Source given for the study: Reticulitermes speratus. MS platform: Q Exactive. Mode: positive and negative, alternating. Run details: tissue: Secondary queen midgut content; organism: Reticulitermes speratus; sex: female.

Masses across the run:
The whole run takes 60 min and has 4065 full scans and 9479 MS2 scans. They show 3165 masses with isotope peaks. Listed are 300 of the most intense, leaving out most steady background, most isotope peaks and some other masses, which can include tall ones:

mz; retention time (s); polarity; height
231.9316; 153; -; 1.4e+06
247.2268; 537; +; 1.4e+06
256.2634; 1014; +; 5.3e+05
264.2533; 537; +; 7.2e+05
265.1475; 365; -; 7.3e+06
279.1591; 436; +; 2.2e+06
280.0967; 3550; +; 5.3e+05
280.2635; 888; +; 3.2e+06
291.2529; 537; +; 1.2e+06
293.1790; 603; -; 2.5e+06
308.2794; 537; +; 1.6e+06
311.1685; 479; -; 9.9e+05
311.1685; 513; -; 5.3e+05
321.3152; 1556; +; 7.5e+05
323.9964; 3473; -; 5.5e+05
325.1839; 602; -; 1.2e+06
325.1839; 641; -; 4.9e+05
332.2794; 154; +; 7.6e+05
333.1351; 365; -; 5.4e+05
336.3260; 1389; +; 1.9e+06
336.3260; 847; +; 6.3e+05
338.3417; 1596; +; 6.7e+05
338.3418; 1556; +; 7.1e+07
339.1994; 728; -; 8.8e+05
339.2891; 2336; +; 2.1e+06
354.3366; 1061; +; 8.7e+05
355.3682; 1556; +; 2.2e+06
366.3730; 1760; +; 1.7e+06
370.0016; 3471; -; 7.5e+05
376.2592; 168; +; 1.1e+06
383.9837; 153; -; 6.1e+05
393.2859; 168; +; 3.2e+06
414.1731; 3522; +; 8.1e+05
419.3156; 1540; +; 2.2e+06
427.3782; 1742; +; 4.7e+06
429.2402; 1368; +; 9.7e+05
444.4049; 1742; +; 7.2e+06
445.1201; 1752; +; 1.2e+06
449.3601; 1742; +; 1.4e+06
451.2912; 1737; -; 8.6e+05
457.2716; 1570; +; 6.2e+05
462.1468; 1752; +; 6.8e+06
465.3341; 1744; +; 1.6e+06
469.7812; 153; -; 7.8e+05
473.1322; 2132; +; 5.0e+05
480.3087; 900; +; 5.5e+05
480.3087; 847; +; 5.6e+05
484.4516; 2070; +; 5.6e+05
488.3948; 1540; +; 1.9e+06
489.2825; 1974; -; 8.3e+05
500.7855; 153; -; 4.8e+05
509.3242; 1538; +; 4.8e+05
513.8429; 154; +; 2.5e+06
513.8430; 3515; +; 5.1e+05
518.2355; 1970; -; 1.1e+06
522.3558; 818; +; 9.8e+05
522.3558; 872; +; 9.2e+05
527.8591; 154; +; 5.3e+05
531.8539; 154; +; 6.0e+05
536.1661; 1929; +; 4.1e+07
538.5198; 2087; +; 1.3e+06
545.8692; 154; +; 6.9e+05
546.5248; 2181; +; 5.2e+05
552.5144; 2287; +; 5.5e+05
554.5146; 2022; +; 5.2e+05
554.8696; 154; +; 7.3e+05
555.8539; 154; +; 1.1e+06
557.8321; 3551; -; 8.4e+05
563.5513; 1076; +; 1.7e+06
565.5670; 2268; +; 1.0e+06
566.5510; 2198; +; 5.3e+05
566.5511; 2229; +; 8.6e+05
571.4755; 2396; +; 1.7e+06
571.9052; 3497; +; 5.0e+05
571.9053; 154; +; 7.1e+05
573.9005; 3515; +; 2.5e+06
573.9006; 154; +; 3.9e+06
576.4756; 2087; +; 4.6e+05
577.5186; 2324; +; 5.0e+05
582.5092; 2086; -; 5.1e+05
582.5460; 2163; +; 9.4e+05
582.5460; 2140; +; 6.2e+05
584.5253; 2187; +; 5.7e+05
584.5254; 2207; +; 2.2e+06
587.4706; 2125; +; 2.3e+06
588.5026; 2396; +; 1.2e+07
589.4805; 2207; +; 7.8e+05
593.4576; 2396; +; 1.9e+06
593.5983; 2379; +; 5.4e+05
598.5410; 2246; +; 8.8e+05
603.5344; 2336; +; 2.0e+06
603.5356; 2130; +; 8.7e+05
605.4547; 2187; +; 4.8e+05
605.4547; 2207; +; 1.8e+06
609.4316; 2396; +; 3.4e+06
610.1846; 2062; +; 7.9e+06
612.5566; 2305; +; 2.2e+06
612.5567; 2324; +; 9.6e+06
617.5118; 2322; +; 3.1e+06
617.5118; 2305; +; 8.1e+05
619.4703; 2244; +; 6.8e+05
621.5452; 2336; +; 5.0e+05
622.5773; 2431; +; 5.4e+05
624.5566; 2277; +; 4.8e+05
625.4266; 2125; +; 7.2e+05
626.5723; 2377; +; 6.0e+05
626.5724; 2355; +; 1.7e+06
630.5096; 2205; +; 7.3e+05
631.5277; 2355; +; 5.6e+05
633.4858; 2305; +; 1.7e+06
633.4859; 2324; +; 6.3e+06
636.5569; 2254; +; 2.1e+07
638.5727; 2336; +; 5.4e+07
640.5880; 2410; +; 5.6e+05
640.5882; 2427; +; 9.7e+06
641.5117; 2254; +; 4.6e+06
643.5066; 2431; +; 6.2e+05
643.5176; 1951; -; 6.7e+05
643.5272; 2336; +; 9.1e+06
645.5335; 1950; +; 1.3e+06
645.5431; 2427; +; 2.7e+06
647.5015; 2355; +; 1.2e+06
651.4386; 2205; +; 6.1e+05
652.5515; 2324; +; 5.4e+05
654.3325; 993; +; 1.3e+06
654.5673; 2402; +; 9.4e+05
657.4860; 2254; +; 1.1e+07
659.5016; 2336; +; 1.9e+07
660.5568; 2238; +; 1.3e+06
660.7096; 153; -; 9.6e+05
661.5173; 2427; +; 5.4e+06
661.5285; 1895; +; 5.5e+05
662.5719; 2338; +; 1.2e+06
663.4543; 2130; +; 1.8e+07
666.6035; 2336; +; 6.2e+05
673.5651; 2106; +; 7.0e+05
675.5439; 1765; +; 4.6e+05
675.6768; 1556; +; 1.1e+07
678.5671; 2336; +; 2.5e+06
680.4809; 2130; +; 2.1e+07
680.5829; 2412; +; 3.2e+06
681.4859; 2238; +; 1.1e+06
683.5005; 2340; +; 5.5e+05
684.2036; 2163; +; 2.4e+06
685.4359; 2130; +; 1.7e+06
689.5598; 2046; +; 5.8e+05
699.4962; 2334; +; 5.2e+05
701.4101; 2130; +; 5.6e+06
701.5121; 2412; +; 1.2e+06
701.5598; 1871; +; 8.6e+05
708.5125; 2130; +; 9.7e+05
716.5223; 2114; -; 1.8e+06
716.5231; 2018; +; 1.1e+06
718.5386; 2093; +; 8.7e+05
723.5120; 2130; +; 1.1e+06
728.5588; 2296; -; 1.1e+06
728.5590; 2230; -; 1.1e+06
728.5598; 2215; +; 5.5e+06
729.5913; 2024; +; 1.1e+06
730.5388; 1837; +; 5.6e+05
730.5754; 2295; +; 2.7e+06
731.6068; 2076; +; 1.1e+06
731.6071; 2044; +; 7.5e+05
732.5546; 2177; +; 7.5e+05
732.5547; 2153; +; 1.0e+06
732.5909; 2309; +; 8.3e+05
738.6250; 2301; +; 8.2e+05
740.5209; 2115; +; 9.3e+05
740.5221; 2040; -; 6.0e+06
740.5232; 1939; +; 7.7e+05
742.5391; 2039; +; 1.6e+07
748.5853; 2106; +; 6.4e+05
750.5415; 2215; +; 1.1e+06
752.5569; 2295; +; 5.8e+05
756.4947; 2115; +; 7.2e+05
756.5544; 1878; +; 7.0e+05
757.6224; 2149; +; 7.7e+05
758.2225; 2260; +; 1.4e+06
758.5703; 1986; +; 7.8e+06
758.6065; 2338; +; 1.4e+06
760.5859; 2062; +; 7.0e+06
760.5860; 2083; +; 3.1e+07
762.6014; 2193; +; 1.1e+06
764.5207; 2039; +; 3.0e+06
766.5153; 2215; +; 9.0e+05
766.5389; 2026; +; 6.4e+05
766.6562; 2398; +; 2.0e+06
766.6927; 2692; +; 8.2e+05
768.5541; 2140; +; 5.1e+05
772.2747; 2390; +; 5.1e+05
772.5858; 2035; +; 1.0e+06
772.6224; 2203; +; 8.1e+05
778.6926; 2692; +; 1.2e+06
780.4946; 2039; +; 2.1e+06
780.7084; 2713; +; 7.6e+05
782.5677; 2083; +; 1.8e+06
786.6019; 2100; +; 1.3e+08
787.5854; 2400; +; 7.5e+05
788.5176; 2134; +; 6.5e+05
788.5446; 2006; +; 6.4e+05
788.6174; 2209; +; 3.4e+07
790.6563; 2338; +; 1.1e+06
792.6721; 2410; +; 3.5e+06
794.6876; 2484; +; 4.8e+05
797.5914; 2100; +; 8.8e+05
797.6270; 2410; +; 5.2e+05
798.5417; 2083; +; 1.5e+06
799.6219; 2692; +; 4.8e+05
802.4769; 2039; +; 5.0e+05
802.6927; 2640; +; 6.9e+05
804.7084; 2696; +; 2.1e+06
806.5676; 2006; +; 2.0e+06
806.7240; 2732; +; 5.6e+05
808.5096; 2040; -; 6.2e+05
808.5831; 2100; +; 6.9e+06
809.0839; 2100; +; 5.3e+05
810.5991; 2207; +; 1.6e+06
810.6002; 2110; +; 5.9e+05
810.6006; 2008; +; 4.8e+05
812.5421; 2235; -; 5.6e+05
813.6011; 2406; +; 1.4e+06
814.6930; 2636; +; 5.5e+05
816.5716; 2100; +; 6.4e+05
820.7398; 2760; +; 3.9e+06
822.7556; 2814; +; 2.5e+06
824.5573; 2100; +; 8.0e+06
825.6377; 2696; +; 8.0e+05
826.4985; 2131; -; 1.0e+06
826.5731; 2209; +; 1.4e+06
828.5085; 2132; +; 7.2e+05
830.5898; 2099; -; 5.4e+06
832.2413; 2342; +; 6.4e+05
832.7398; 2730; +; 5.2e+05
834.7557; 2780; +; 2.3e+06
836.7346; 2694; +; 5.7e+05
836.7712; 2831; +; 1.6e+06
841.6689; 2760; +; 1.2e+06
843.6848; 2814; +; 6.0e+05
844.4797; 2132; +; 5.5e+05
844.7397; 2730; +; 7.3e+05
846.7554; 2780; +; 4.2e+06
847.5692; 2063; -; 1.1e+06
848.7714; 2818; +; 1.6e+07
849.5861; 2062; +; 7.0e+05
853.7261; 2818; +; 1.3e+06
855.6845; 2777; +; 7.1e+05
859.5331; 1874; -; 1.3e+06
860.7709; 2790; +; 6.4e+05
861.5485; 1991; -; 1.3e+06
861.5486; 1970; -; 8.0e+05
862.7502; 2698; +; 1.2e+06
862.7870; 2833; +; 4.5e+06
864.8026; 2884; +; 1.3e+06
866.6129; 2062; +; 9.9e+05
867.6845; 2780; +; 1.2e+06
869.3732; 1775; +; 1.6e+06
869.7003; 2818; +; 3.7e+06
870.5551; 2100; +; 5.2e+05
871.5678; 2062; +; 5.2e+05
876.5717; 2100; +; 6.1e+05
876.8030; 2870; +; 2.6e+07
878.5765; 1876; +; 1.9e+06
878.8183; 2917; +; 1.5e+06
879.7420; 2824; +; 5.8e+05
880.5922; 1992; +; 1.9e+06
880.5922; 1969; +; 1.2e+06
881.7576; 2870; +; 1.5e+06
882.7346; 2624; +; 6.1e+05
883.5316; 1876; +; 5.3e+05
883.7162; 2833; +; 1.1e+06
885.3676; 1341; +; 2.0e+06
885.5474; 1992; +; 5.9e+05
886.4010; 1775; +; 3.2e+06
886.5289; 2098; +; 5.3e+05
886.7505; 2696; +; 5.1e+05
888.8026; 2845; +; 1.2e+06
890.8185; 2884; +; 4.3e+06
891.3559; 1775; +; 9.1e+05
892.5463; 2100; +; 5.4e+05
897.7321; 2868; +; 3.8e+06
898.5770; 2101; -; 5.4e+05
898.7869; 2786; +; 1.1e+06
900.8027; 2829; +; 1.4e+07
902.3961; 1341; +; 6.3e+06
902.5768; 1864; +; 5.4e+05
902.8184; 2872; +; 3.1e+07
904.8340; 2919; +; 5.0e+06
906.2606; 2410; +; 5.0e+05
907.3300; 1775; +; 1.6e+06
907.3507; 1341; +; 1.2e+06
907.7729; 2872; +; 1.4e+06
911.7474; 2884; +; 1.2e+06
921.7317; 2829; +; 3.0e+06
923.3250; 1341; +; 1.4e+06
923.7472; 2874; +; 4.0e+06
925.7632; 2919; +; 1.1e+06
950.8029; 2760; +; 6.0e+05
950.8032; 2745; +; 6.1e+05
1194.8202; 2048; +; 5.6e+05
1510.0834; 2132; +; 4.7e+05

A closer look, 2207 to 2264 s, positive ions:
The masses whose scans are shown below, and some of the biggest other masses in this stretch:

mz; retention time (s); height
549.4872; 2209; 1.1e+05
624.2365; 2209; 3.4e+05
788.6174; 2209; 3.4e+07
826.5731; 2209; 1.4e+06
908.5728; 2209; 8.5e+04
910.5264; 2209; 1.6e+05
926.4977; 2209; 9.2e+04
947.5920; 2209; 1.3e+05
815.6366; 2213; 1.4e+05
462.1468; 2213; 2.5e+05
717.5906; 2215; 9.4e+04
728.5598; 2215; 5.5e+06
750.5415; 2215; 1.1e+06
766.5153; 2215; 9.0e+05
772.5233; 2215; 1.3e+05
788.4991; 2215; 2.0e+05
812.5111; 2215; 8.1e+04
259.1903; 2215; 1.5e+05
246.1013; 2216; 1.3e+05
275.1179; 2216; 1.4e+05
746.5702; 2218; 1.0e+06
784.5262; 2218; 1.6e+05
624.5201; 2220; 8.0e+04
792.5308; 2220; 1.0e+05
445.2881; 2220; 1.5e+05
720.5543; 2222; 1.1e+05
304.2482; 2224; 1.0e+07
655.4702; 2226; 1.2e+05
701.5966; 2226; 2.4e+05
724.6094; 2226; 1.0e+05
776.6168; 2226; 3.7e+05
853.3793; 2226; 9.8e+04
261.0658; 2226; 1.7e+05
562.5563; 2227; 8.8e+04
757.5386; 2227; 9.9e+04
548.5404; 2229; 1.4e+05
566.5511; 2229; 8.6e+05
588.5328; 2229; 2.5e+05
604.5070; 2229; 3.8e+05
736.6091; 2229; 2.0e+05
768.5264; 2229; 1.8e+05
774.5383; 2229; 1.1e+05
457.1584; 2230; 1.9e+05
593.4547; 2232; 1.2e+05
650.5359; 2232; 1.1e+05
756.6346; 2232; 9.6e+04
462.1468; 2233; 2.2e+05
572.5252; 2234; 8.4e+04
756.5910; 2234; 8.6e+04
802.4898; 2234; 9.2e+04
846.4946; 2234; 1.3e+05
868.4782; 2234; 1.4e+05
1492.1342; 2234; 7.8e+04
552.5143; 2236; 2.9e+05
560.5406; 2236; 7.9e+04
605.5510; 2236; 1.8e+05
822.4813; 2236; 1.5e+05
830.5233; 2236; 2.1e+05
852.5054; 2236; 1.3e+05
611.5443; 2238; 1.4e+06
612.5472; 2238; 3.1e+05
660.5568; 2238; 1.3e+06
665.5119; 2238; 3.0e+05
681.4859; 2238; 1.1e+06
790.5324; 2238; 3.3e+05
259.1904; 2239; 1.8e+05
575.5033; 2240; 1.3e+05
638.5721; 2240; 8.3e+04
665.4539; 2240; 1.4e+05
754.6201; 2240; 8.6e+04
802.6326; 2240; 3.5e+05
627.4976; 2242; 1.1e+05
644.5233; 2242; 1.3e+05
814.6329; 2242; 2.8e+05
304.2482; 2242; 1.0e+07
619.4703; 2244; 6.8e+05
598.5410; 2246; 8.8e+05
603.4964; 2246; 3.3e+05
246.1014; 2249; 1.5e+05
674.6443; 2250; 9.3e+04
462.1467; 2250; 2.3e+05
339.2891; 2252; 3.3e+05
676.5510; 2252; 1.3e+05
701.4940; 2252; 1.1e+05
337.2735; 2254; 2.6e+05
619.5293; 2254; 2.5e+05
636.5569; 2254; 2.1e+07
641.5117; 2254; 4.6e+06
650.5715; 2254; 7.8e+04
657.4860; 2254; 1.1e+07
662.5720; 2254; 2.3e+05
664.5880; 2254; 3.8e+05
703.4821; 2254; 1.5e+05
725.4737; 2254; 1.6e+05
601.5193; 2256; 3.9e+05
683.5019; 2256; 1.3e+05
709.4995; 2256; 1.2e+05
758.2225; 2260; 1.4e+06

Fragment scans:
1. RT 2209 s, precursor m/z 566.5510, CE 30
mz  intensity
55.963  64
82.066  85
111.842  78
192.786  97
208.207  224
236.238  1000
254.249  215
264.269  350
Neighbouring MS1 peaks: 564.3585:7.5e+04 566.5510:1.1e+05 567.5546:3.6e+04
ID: Probably Cer 36:1;O2, C36H71NO3, as [M+H]+. Confidence 0.72.
Assigned peaks:
- 264.269 = C18H34N+
- 254.249 = C16H32NO+
- 236.238 = C16H30N+
- 208.207 = C14H26N+
- 82.066 = C5H8N+

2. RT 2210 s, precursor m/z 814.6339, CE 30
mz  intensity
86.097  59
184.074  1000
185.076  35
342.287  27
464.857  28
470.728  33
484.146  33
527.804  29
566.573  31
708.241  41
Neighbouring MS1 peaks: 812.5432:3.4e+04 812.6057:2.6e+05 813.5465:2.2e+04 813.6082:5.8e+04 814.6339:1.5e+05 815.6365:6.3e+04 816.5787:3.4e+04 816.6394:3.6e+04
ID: PC 38:2, C46H88NO8P, [M+H]+; phosphatidylcholine by its class-specific fragments.
Assigned peaks:
- 184.074 = C5H15NO4P+
- 86.097 = C5H12N+

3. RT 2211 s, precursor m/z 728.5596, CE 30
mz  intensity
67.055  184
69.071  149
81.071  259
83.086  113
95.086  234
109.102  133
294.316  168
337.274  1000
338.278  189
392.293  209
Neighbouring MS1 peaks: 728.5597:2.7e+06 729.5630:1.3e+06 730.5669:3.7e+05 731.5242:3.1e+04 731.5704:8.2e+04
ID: Composition C41H79NO7P+; not identified further. Confidence 1.00. Class: Glycerophospholipids.
Assigned peaks:
- 392.293 = C20H43NO4P+
- 337.274 = C21H37O3+
- 294.316 = C20H40N+
- 109.102 = C8H13+
- 95.086 = C7H11+
- 83.086 = C6H11+
- 81.071 = C6H9+
- 69.071 = C5H9+
- 67.055 = C5H7+

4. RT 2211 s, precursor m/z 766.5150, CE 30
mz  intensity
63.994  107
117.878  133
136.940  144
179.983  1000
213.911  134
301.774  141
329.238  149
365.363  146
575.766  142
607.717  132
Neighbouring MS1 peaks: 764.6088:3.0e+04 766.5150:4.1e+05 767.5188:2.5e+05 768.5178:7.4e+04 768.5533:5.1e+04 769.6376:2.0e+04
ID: Appears at about the same time as scan 3, and the two masses fit one molecule, C41H78NO7P, as [M+H]+ there and [M+K]+ here. Lipid PE O-36:3 (C41H78NO7P, [M+K]+); chains and positions are not fixed. This ion alone may not settle the call. Confidence 0.90.
Assigned peaks:
- 179.983 = C2H8KNO4P+

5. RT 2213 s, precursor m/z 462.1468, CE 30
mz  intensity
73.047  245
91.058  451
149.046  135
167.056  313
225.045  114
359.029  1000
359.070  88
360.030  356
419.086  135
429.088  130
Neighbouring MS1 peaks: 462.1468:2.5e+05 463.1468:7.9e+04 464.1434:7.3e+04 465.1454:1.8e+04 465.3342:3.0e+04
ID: Likely siloxane background ion. Confidence 0.95.

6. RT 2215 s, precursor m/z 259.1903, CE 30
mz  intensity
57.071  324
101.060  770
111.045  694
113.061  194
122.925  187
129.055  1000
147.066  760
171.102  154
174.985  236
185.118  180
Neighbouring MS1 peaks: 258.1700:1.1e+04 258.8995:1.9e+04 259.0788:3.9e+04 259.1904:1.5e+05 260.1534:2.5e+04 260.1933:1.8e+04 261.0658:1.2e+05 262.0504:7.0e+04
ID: C14H27O4+; most likely C14H26O4 as [M+H]+. No structure assigned. Confidence 0.98.
Assigned peaks:
- 185.118 = C10H17O3+ loss of C4H10O
- 171.102 = C9H15O3+ loss of C5H12O
- 147.066 = C6H11O4+ loss of C8H16
- 129.055 = C6H9O3+ loss of C8H18O
- 113.061 = C6H9O2+ loss of C8H18O2
- 111.045 = C6H7O2+
- 101.060 = C5H9O2+ loss of C9H18O2
- 57.071 = C4H9+
Ranked candidates for C14H26O4 [M+H]+:
- Diisobutyl adipate, CC(C)COC(=O)CCCCC(=O)OCC(C)C, p=0.49
- dibutyladipate, CCCCOC(=O)CCCCC(=O)OCCCC, p=0.13
- something else, p=0.38

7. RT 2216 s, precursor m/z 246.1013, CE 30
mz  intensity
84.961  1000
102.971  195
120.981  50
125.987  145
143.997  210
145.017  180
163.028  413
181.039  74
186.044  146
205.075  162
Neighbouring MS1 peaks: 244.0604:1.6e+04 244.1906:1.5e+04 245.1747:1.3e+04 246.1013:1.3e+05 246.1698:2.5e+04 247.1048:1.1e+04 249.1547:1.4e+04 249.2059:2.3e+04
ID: Likely calcium adduct ion: CaC9H20NO4+. Confidence 0.85.

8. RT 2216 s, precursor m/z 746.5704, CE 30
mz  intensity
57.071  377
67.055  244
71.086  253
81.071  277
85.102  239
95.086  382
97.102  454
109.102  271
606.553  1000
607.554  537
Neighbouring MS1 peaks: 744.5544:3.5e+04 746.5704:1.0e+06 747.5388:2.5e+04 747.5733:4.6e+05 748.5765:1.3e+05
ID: Tentative composition C41H81NO8P+. Confidence 0.73.
Assigned peaks:
- 109.102 = C8H13+
- 97.102 = C7H13+
- 95.086 = C7H11+
- 85.102 = C6H13+
- 81.071 = C6H9+
- 71.086 = C5H11+
- 67.055 = C5H7+
- 57.071 = C4H9+

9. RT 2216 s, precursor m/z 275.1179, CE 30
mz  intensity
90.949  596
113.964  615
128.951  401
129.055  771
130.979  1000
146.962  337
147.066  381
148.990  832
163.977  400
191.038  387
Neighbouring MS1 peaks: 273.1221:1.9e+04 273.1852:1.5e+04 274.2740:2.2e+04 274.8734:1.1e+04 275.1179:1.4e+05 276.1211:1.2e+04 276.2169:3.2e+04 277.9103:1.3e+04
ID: Likely iron adduct ion: FeC11H25NO3+. Confidence 0.91.

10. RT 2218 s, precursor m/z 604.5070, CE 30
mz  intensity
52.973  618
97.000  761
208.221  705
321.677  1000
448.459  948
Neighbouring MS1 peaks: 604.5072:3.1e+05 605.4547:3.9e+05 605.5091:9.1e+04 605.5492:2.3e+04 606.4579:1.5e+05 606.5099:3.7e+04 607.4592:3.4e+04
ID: Elutes with scan 1, and together they fit one molecule, C36H71NO3, as [M+H]+ there and [M+K]+ here. So this ion is probably C36H71KNO3+.

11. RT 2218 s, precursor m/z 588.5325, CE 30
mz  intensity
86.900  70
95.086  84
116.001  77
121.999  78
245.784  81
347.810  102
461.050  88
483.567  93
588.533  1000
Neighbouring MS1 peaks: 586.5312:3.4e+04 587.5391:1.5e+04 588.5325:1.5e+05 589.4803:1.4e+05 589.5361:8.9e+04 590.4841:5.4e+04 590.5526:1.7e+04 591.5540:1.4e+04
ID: Elutes with scan 1, and the two masses fit one molecule, C36H71NO3, as [M+H]+ there and [M+Na]+ here. The ion is then C36H71NNaO3+.

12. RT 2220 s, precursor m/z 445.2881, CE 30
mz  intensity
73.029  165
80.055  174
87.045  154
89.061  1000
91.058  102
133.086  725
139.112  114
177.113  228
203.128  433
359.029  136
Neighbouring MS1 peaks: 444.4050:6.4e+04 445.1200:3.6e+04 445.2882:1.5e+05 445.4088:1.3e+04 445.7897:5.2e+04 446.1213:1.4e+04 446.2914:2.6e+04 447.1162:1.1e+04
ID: No confident match or formula.

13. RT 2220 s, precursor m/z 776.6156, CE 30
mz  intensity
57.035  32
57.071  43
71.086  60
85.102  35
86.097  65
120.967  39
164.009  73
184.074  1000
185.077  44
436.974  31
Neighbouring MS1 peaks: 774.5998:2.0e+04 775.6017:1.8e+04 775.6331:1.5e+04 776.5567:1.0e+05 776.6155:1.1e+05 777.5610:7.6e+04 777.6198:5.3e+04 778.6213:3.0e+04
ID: phosphatidylcholine; PC 35:0; C43H86NO8P; [M+H]+.
Assigned peaks:
- 184.074 = C5H15NO4P+
- 86.097 = C5H12N+
- 71.086 = C5H11+
- 57.071 = C4H9+

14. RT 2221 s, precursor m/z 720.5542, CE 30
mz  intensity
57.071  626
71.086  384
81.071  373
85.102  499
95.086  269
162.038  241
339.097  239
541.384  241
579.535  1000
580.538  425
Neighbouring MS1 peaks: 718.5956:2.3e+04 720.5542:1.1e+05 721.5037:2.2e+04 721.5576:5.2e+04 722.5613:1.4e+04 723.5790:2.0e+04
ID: PE 34:0, C39H78NO8P, [M+H]+; phosphatidylethanolamine by its class-specific fragments.
Assigned peaks:
- 579.535 = C37H71O4+ loss of C2H8NO4P
- 95.086 = C7H11+
- 85.102 = C6H13+
- 81.071 = C6H9+
- 71.086 = C5H11+
- 57.071 = C4H9+

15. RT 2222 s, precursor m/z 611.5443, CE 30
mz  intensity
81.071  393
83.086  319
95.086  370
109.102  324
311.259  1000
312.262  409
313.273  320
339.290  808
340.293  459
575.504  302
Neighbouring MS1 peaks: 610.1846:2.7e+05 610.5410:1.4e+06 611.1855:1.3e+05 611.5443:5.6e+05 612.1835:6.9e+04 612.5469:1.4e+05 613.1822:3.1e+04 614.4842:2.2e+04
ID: Tentative composition C37H72NO5+.

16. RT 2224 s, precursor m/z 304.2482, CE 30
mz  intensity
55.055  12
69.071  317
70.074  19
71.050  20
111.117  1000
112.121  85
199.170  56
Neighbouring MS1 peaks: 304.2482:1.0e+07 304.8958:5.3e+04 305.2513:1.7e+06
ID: Likely 2,2,4-Trimethyl-1,3-pentadienol diisobutyrate, CC(C)C(=O)OCC(C)(C)C(OC(=O)C(C)C)C(C)C (C16H30O4, [M+NH4]+). Confidence 0.87.
Assigned peaks:
- 199.170 = C12H23O2+ loss of C4H11NO2
- 111.117 = C8H15+ loss of C8H19NO4
- 69.071 = C5H9+
Ranked candidates for C16H30O4 [M+NH4]+:
- 2,2,4-Trimethyl-1,3-pentadienol diisobutyrate, CC(C)C(=O)OCC(C)(C)C(OC(=O)C(C)C)C(C)C, p=0.87
- (3-butanoyloxy-2,2,4-trimethylpentyl) butanoate, CCCC(=O)OCC(C)(C)C(OC(=O)CCC)C(C)C, p=0.04
- something else, p=0.09

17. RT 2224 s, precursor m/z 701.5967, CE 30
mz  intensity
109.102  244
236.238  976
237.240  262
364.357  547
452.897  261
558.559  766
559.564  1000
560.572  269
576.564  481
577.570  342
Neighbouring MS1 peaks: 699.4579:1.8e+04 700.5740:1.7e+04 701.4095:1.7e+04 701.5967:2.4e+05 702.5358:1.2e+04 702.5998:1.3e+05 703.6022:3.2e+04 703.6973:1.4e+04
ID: Unknown.

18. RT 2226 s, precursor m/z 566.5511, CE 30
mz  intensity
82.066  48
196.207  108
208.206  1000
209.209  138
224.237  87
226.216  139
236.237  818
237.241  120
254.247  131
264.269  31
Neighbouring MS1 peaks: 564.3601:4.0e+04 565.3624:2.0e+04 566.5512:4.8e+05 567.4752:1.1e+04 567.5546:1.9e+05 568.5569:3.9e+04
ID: C36H72NO3+; most likely C36H71NO3 as [M+H]+. No structure assigned. Confidence 0.99. Class: Sphingolipids.
Assigned peaks:
- 236.237 = C16H30N+
- 224.237 = C15H30N+
- 208.206 = C14H26N+
- 196.207 = C13H26N+
- 82.066 = C5H8N+

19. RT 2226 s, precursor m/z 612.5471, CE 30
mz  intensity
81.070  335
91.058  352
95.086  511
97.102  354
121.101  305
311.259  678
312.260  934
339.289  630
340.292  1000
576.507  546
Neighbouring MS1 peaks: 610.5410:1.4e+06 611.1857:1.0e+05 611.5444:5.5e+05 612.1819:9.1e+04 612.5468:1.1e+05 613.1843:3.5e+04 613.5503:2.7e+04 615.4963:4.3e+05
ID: Tentative composition C37H72NO5+. The selected precursor is its M+2 isotope peak. The spectrum may be mixed.

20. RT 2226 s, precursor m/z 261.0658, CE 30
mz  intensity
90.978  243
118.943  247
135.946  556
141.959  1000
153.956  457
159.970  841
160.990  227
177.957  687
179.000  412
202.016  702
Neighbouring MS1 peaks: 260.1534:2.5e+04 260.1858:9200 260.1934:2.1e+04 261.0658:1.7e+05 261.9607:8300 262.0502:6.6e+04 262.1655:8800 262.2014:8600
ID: Likely iron adduct ion: FeC9H19NO4+. Confidence 0.83.

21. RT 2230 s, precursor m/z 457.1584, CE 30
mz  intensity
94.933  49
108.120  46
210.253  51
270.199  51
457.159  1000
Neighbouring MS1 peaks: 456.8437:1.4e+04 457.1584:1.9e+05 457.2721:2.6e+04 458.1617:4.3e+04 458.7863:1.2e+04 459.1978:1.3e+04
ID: Tentative composition C21H26N2NaO8+. This ion alone may not settle the call.

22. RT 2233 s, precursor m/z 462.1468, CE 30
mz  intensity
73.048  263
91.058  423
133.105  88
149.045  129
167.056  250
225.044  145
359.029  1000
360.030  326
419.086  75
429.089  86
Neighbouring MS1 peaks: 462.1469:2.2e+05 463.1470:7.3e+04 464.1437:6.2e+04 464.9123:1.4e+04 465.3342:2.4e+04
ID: Likely siloxane background ion. Confidence 0.95.

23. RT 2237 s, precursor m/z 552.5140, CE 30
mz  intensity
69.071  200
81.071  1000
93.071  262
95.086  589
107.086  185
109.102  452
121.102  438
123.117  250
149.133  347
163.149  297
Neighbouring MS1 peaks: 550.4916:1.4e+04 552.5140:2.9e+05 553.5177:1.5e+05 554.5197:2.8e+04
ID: Composition C38H66NO+; not identified further. Confidence 0.92.
Assigned peaks:
- 163.149 = C12H19+
- 149.133 = C11H17+
- 123.117 = C9H15+
- 121.102 = C9H13+
- 109.102 = C8H13+
- 107.086 = C8H11+
- 95.086 = C7H11+
- 93.071 = C7H9+
- 81.071 = C6H9+
- 69.071 = C5H9+

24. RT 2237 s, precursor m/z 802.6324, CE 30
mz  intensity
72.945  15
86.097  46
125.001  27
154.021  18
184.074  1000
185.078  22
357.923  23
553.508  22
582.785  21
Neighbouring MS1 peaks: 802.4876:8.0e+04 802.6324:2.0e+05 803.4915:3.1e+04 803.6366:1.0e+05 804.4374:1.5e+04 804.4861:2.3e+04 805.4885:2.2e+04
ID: phosphatidylcholine; PC 37:1; C45H88NO8P; [M+H]+.
Assigned peaks:
- 184.074 = C5H15NO4P+
- 86.097 = C5H12N+

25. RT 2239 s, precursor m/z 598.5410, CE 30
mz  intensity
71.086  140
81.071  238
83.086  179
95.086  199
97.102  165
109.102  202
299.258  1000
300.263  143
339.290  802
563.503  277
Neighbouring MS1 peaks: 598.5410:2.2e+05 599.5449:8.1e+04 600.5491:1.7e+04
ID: DG 15:0_18:1, C36H68O5, [M+NH4]+; diacylglycerol by its class-specific fragments.
Assigned peaks:
- 339.290 = C21H39O3+
- 299.258 = C18H35O3+
- 109.102 = C8H13+
- 97.102 = C7H13+
- 95.086 = C7H11+
- 83.086 = C6H11+
- 81.071 = C6H9+
- 71.086 = C5H11+

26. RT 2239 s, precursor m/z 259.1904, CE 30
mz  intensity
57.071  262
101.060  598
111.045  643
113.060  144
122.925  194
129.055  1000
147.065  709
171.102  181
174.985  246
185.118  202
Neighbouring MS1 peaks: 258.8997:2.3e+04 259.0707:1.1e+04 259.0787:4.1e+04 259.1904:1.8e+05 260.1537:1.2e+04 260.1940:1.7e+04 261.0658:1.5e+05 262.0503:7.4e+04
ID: Tentatively dibutyladipate, CCCCOC(=O)CCCCC(=O)OCCCC (C14H26O4, [M+H]+). Confidence 0.54.
Assigned peaks:
- 185.118 = C10H17O3+ loss of C4H10O
- 171.102 = C9H15O3+ loss of C5H12O
- 147.065 = C6H11O4+ loss of C8H16
- 129.055 = C6H9O3+ loss of C8H18O
- 113.060 = C6H9O2+ loss of C8H18O2
- 111.045 = C6H7O2+
- 101.060 = C5H9O2+ loss of C9H18O2
- 57.071 = C4H9+
Ranked candidates for C14H26O4 [M+H]+:
- dibutyladipate, CCCCOC(=O)CCCCC(=O)OCCCC, p=0.54
- Diisobutyl adipate, CC(C)COC(=O)CCCCC(=O)OCC(C)C, p=0.19
- something else, p=0.27

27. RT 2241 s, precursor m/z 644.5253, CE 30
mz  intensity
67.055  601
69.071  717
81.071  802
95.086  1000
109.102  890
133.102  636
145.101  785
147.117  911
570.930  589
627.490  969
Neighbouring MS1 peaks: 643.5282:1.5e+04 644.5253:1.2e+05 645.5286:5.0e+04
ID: Tentative composition C40H70NO5+. Confidence 0.69.
Assigned peaks:
- 147.117 = C11H15+
- 145.101 = C11H13+
- 133.102 = C10H13+
- 109.102 = C8H13+
- 95.086 = C7H11+
- 81.071 = C6H9+
- 69.071 = C5H9+
- 67.055 = C5H7+

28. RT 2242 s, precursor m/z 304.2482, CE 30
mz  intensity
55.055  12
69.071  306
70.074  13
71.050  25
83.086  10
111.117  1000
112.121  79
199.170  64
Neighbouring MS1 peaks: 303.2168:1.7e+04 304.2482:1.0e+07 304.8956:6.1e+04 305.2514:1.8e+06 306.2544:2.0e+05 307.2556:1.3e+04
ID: Likely 2,2,4-Trimethyl-1,3-pentadienol diisobutyrate, CC(C)C(=O)OCC(C)(C)C(OC(=O)C(C)C)C(C)C (C16H30O4, [M+NH4]+). Confidence 0.87.
Assigned peaks:
- 199.170 = C12H23O2+ loss of C4H11NO2
- 111.117 = C8H15+ loss of C8H19NO4
- 69.071 = C5H9+
Ranked candidates for C16H30O4 [M+NH4]+:
- 2,2,4-Trimethyl-1,3-pentadienol diisobutyrate, CC(C)C(=O)OCC(C)(C)C(OC(=O)C(C)C)C(C)C, p=0.87
- (3-butanoyloxy-2,2,4-trimethylpentyl) butanoate, CCCC(=O)OCC(C)(C)C(OC(=O)CCC)C(C)C, p=0.04
- something else, p=0.09

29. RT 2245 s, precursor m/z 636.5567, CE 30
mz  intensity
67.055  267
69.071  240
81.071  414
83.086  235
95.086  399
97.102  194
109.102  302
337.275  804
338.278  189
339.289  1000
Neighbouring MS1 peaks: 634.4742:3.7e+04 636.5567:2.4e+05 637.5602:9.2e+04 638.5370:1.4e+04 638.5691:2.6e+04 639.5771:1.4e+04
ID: diacylglycerol; DG 18:1_18:2; C39H70O5; [M+NH4]+.
Assigned peaks:
- 339.289 = C21H39O3+
- 337.275 = C21H37O3+
- 109.102 = C8H13+
- 97.102 = C7H13+
- 95.086 = C7H11+
- 83.086 = C6H11+
- 81.071 = C6H9+
- 69.071 = C5H9+
- 67.055 = C5H7+

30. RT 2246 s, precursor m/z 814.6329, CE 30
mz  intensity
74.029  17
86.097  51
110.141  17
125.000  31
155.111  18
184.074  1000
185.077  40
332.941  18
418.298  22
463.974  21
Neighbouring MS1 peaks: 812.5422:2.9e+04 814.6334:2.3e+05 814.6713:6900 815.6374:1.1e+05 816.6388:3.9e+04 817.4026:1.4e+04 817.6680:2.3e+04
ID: [M+H]+ of PC 38:2, C46H88NO8P (rule-based lipid annotation).
Assigned peaks:
- 184.074 = C5H15NO4P+
- 86.097 = C5H12N+

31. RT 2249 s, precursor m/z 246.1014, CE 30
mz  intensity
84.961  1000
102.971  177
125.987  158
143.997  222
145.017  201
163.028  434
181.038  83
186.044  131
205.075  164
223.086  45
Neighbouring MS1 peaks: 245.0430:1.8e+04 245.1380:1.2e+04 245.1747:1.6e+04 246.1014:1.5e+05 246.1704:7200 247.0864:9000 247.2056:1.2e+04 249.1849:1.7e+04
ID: Likely calcium adduct ion: CaC9H20NO4+. Confidence 0.85.

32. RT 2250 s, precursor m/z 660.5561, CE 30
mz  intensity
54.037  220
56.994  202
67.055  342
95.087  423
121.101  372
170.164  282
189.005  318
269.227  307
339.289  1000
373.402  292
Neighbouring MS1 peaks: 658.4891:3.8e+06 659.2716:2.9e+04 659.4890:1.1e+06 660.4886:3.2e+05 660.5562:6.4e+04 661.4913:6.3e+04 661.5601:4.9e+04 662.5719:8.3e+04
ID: Tentative composition C41H74NO5+. The spectrum may be mixed.

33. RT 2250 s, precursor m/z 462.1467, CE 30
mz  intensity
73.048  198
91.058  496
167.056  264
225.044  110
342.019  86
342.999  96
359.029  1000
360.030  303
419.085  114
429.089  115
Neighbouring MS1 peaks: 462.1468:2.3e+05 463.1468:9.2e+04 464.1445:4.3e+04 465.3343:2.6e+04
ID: Likely siloxane background ion. Confidence 0.95.

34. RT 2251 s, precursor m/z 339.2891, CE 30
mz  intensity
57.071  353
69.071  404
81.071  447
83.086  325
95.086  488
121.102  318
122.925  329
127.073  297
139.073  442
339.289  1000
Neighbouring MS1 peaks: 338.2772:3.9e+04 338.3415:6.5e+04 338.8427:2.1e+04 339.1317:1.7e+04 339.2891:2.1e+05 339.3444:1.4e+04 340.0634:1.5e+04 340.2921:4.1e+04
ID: Comes out with scan 29, which has this ion among its fragments, so it may be a piece broken off in the ion source. Without that clue: Composition C21H39O3+; not identified further. Confidence 0.99.
Assigned peaks:
- 339.289 = precursor
- 121.102 = C9H13+
- 95.086 = C7H11+
- 83.086 = C6H11+
- 81.071 = C6H9+
- 69.071 = C5H9+
- 57.071 = C4H9+

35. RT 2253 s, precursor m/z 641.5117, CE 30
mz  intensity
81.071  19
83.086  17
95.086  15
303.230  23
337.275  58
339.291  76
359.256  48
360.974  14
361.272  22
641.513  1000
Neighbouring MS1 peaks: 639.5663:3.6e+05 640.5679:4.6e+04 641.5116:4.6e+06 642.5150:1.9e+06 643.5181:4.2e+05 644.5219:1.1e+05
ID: Elutes with scan 29, and the two masses fit one molecule, C39H70O5, as [M+NH4]+ there and [M+Na]+ here. So this ion is probably C39H70NaO5+.
Assigned peaks:
- 641.513 = precursor
- 361.272 = C21H38NaO3+
- 359.256 = C21H36NaO3+
- 339.291 = C21H39O3+
- 337.275 = C21H37O3+
- 303.230 = C18H32NaO2+
- 95.086 = C7H11+
- 83.086 = C6H11+
- 81.071 = C6H9+

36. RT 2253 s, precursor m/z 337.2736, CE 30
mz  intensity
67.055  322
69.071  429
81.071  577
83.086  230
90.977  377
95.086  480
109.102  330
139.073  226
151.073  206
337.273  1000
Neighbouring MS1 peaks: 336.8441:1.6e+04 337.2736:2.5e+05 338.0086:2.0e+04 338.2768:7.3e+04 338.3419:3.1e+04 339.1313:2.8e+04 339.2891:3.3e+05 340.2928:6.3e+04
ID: Appears at about the same time as scan 29, which has this ion among its fragments, so it may be a piece formed before the scan. Without that clue: Composition C21H37O3+; not identified further. May be an in-source fragment. Confidence 0.99.
Assigned peaks:
- 337.273 = precursor
- 109.102 = C8H13+
- 95.086 = C7H11+
- 83.086 = C6H11+
- 81.071 = C6H9+
- 69.071 = C5H9+
- 67.055 = C5H7+

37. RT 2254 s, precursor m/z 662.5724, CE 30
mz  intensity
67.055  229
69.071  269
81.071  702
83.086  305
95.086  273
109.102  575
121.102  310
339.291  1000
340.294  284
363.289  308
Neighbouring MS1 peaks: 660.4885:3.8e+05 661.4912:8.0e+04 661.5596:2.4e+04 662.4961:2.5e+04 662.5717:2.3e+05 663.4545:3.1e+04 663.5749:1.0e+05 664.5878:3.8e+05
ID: C41H76NO5+; most likely C41H72O5 as [M+NH4]+. No structure assigned. Confidence 0.91. Class: Glycerolipids.
Assigned peaks:
- 339.291 = C21H39O3+
- 121.102 = C9H13+
- 109.102 = C8H13+
- 95.086 = C7H11+
- 83.086 = C6H11+
- 81.071 = C6H9+
- 69.071 = C5H9+
- 67.055 = C5H7+

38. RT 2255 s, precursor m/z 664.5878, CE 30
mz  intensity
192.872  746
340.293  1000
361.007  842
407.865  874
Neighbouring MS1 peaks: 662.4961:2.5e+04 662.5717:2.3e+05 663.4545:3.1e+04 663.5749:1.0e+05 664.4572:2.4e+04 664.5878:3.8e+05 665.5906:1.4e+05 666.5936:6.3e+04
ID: Tentative composition C41H78NO5+. This scan alone may not settle the call. Some main peaks are unassigned, so the spectrum may be mixed.

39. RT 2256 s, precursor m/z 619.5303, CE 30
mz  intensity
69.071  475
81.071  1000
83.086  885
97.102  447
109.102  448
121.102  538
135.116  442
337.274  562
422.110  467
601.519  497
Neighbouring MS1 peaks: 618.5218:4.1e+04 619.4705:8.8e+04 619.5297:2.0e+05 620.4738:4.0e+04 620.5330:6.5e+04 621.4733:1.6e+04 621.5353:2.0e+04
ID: Appears at about the same time as scan 29, and the two masses fit one molecule, C39H70O5, as [M+NH4]+ there and [M+H]+ here. So this ion is probably C39H71O5+.
Assigned peaks:
- 337.274 = C21H37O3+
- 121.102 = C9H13+
- 109.102 = C8H13+
- 97.102 = C7H13+
- 83.086 = C6H11+
- 81.071 = C6H9+
- 69.071 = C5H9+

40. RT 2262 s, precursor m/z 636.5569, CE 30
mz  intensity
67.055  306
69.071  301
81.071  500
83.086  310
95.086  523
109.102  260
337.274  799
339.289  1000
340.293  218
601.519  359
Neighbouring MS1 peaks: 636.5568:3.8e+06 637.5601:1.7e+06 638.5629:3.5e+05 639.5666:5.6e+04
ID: diacylglycerol; DG 18:1_18:2; C39H70O5; [M+NH4]+.
Assigned peaks:
- 601.519 = C39H69O4+ loss of H2O + NH3
- 339.289 = C21H39O3+
- 337.274 = C21H37O3+
- 109.102 = C8H13+
- 95.086 = C7H11+
- 83.086 = C6H11+
- 81.071 = C6H9+
- 69.071 = C5H9+
- 67.055 = C5H7+

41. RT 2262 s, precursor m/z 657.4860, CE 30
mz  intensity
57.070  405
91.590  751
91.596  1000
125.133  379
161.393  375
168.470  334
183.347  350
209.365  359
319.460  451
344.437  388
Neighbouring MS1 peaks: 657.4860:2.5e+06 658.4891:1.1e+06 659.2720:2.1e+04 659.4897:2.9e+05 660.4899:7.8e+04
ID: This mass peaks at the same time as that of scan 29, and the two masses fit one molecule, C39H70O5, as [M+NH4]+ there and [M+K]+ here. That would make the ion C39H70KO5+.

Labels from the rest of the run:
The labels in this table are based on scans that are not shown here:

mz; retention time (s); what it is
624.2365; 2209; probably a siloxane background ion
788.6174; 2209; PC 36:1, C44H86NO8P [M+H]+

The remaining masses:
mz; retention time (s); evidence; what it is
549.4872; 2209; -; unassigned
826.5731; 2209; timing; probably [M+K]+ of the molecule that gives 788.6174 (PC 36:1)
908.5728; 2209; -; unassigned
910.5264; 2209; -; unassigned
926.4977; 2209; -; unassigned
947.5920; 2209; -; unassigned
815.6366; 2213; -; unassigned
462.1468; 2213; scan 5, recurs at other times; probably a siloxane background ion (perhaps background, or a peak's tail)
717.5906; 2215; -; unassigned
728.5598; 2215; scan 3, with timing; probably [M+H]+ of the molecule that gives 766.5153 (likely PE O-36:3)
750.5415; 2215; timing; probably [M+Na]+ of the molecule that gives 766.5153 (likely PE O-36:3)
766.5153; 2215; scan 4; likely PE O-36:3, C41H78NO7P [M+K]+
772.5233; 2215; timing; probably [M+2Na-H]+ of the molecule that gives 766.5153 (likely PE O-36:3)
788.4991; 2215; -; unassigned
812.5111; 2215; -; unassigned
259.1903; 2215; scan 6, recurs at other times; probably C14H26O4 [M+H]+ (perhaps background, or a peak's tail)
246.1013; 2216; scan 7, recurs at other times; probably a calcium adduct ion (perhaps background, or a peak's tail)
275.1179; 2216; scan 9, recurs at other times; probably an iron adduct ion (perhaps background, or a peak's tail)
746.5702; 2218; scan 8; tentatively C41H81NO8P+
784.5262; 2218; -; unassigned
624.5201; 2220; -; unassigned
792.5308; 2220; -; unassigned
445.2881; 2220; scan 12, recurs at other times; unassigned (perhaps background, or a peak's tail)
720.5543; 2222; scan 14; PE 34:0, C39H78NO8P [M+H]+
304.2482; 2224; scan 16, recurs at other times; likely 2,2,4-Trimethyl-1,3-pentadienol diisobutyrate, C16H30O4 [M+NH4]+, usually a lab contaminant (perhaps background, or a peak's tail)
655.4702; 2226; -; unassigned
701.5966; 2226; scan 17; unassigned
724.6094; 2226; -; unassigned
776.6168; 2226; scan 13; PC 35:0, C43H86NO8P [M+H]+
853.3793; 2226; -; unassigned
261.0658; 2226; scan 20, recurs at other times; probably an iron adduct ion (perhaps background, or a peak's tail)
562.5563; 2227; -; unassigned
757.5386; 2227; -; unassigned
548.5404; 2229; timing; probably [M+H-H2O]+ of the molecule that gives 566.5511 (likely Cer 36:1;O2)
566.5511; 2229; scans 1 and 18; likely Cer 36:1;O2, C36H71NO3 [M+H]+
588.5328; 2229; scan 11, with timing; probably [M+Na]+ of the molecule that gives 566.5511 (likely Cer 36:1;O2)
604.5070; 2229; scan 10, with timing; probably [M+K]+ of the molecule that gives 566.5511 (likely Cer 36:1;O2)
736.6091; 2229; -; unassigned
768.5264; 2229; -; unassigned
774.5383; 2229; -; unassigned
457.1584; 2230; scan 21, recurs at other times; tentatively C21H26N2NaO8+ (perhaps background, or a peak's tail)
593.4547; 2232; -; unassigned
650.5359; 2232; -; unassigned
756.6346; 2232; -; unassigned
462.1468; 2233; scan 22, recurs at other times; probably a siloxane background ion (perhaps background, or a peak's tail)
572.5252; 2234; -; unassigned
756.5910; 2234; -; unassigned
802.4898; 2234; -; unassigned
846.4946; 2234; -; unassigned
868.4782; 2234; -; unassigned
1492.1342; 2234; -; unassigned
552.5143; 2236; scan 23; C38H66NO+
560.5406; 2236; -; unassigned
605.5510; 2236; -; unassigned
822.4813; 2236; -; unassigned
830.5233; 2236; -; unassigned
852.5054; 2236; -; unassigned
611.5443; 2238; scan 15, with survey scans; probably an isotope peak of 610.5410
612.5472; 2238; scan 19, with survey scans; probably an isotope peak of 610.5410
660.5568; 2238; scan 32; tentatively C41H74NO5+ (the spectrum may be mixed), which with 665.5119 and 681.4859 fits [M+NH4]+ of C41H70O5
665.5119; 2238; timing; probably [M+Na]+ of the molecule that gives 660.5568 (tentatively C41H70O5)
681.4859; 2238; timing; probably [M+K]+ of the molecule that gives 660.5568 (tentatively C41H70O5)
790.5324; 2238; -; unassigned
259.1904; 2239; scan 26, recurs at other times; tentatively dibutyladipate, C14H26O4 [M+H]+, usually a lab contaminant (perhaps background, or a peak's tail)
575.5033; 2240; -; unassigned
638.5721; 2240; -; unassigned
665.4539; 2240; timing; probably [M+K]+ of the molecule that gives 644.5233 (tentatively C40H66O5)
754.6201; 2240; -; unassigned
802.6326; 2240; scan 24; PC 37:1, C45H88NO8P [M+H]+
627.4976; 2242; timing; probably [M+H]+ of the molecule that gives 644.5233 (tentatively C40H66O5)
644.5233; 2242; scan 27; tentatively C40H70NO5+, which with 627.4976 and 665.4539 fits [M+NH4]+ of C40H66O5
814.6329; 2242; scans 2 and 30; PC 38:2, C46H88NO8P [M+H]+
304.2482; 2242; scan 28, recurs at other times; likely 2,2,4-Trimethyl-1,3-pentadienol diisobutyrate, C16H30O4 [M+NH4]+, usually a lab contaminant (perhaps background, or a peak's tail)
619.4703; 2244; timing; probably [M+K]+ of the molecule that gives 598.5410 (DG 15:0_18:1)
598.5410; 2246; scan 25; DG 15:0_18:1, C36H68O5 [M+NH4]+
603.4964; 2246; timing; probably [M+Na]+ of the molecule that gives 598.5410 (DG 15:0_18:1)
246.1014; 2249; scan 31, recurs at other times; probably a calcium adduct ion (perhaps background, or a peak's tail)
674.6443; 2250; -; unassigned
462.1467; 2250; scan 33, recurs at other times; probably a siloxane background ion (perhaps background, or a peak's tail)
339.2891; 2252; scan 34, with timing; C21H39O3+, probably an in-source fragment of the molecule that gives 636.5569 (DG 18:1_18:2)
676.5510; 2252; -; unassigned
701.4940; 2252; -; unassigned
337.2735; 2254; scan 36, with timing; C21H37O3+, probably an in-source fragment of the molecule that gives 636.5569 (DG 18:1_18:2)
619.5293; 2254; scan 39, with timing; probably [M+H]+ of the molecule that gives 636.5569 (DG 18:1_18:2)
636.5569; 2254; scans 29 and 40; DG 18:1_18:2, C39H70O5 [M+NH4]+
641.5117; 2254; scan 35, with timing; probably [M+Na]+ of the molecule that gives 636.5569 (DG 18:1_18:2)
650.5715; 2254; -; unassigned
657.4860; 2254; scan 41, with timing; probably [M+K]+ of the molecule that gives 636.5569 (DG 18:1_18:2)
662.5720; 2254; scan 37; probably C41H72O5 [M+NH4]+
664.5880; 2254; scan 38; tentatively C41H78NO5+ (the spectrum may be mixed)
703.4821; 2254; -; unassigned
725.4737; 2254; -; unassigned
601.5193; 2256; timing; probably [M+H-H2O]+ of the molecule that gives 636.5569 (DG 18:1_18:2)
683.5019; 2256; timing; probably [M+K]+ of the molecule that gives 662.5720 (C41H72O5)
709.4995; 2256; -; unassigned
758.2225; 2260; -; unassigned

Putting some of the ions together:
- At 2209 s, 2 masses probably come from one molecule, PC 36:1 (C44H86NO8P): 788.6174 [M+H]+ and 826.5731 [M+K]+.
- At 2215 s, 4 masses probably come from one molecule, likely PE O-36:3 (C41H78NO7P): 766.5153 [M+K]+, 728.5598 [M+H]+, 750.5415 [M+Na]+ and 772.5233 [M+2Na-H]+.
- At 2229 s, 4 masses probably come from one molecule, likely Cer 36:1;O2 (C36H71NO3): 566.5511 [M+H]+, 588.5328 [M+Na]+, 604.5070 [M+K]+ and 548.5404 [M+H-H2O]+.
- At 2238 s, 3 masses probably come from one molecule, C41H70O5: 660.5568 [M+NH4]+, 665.5119 [M+Na]+ and 681.4859 [M+K]+.
- At 2242 s, 3 masses probably come from one molecule, C40H66O5: 644.5233 [M+NH4]+, 627.4976 [M+H]+ and 665.4539 [M+K]+.
- At 2246 s, 3 masses probably come from one molecule, DG 15:0_18:1 (C36H68O5): 598.5410 [M+NH4]+, 603.4964 [M+Na]+ and 619.4703 [M+K]+.
- At 2254 s, 7 masses probably come from one molecule, DG 18:1_18:2 (C39H70O5): 636.5569 [M+NH4]+, 619.5293 [M+H]+, 641.5117 [M+Na]+, 657.4860 [M+K]+, 601.5193 [M+H-H2O]+, 337.2735 fragment and 339.2891 fragment.
- At 2254 s, 2 masses probably come from one molecule, C41H72O5: 662.5720 [M+NH4]+ and 683.5019 [M+K]+.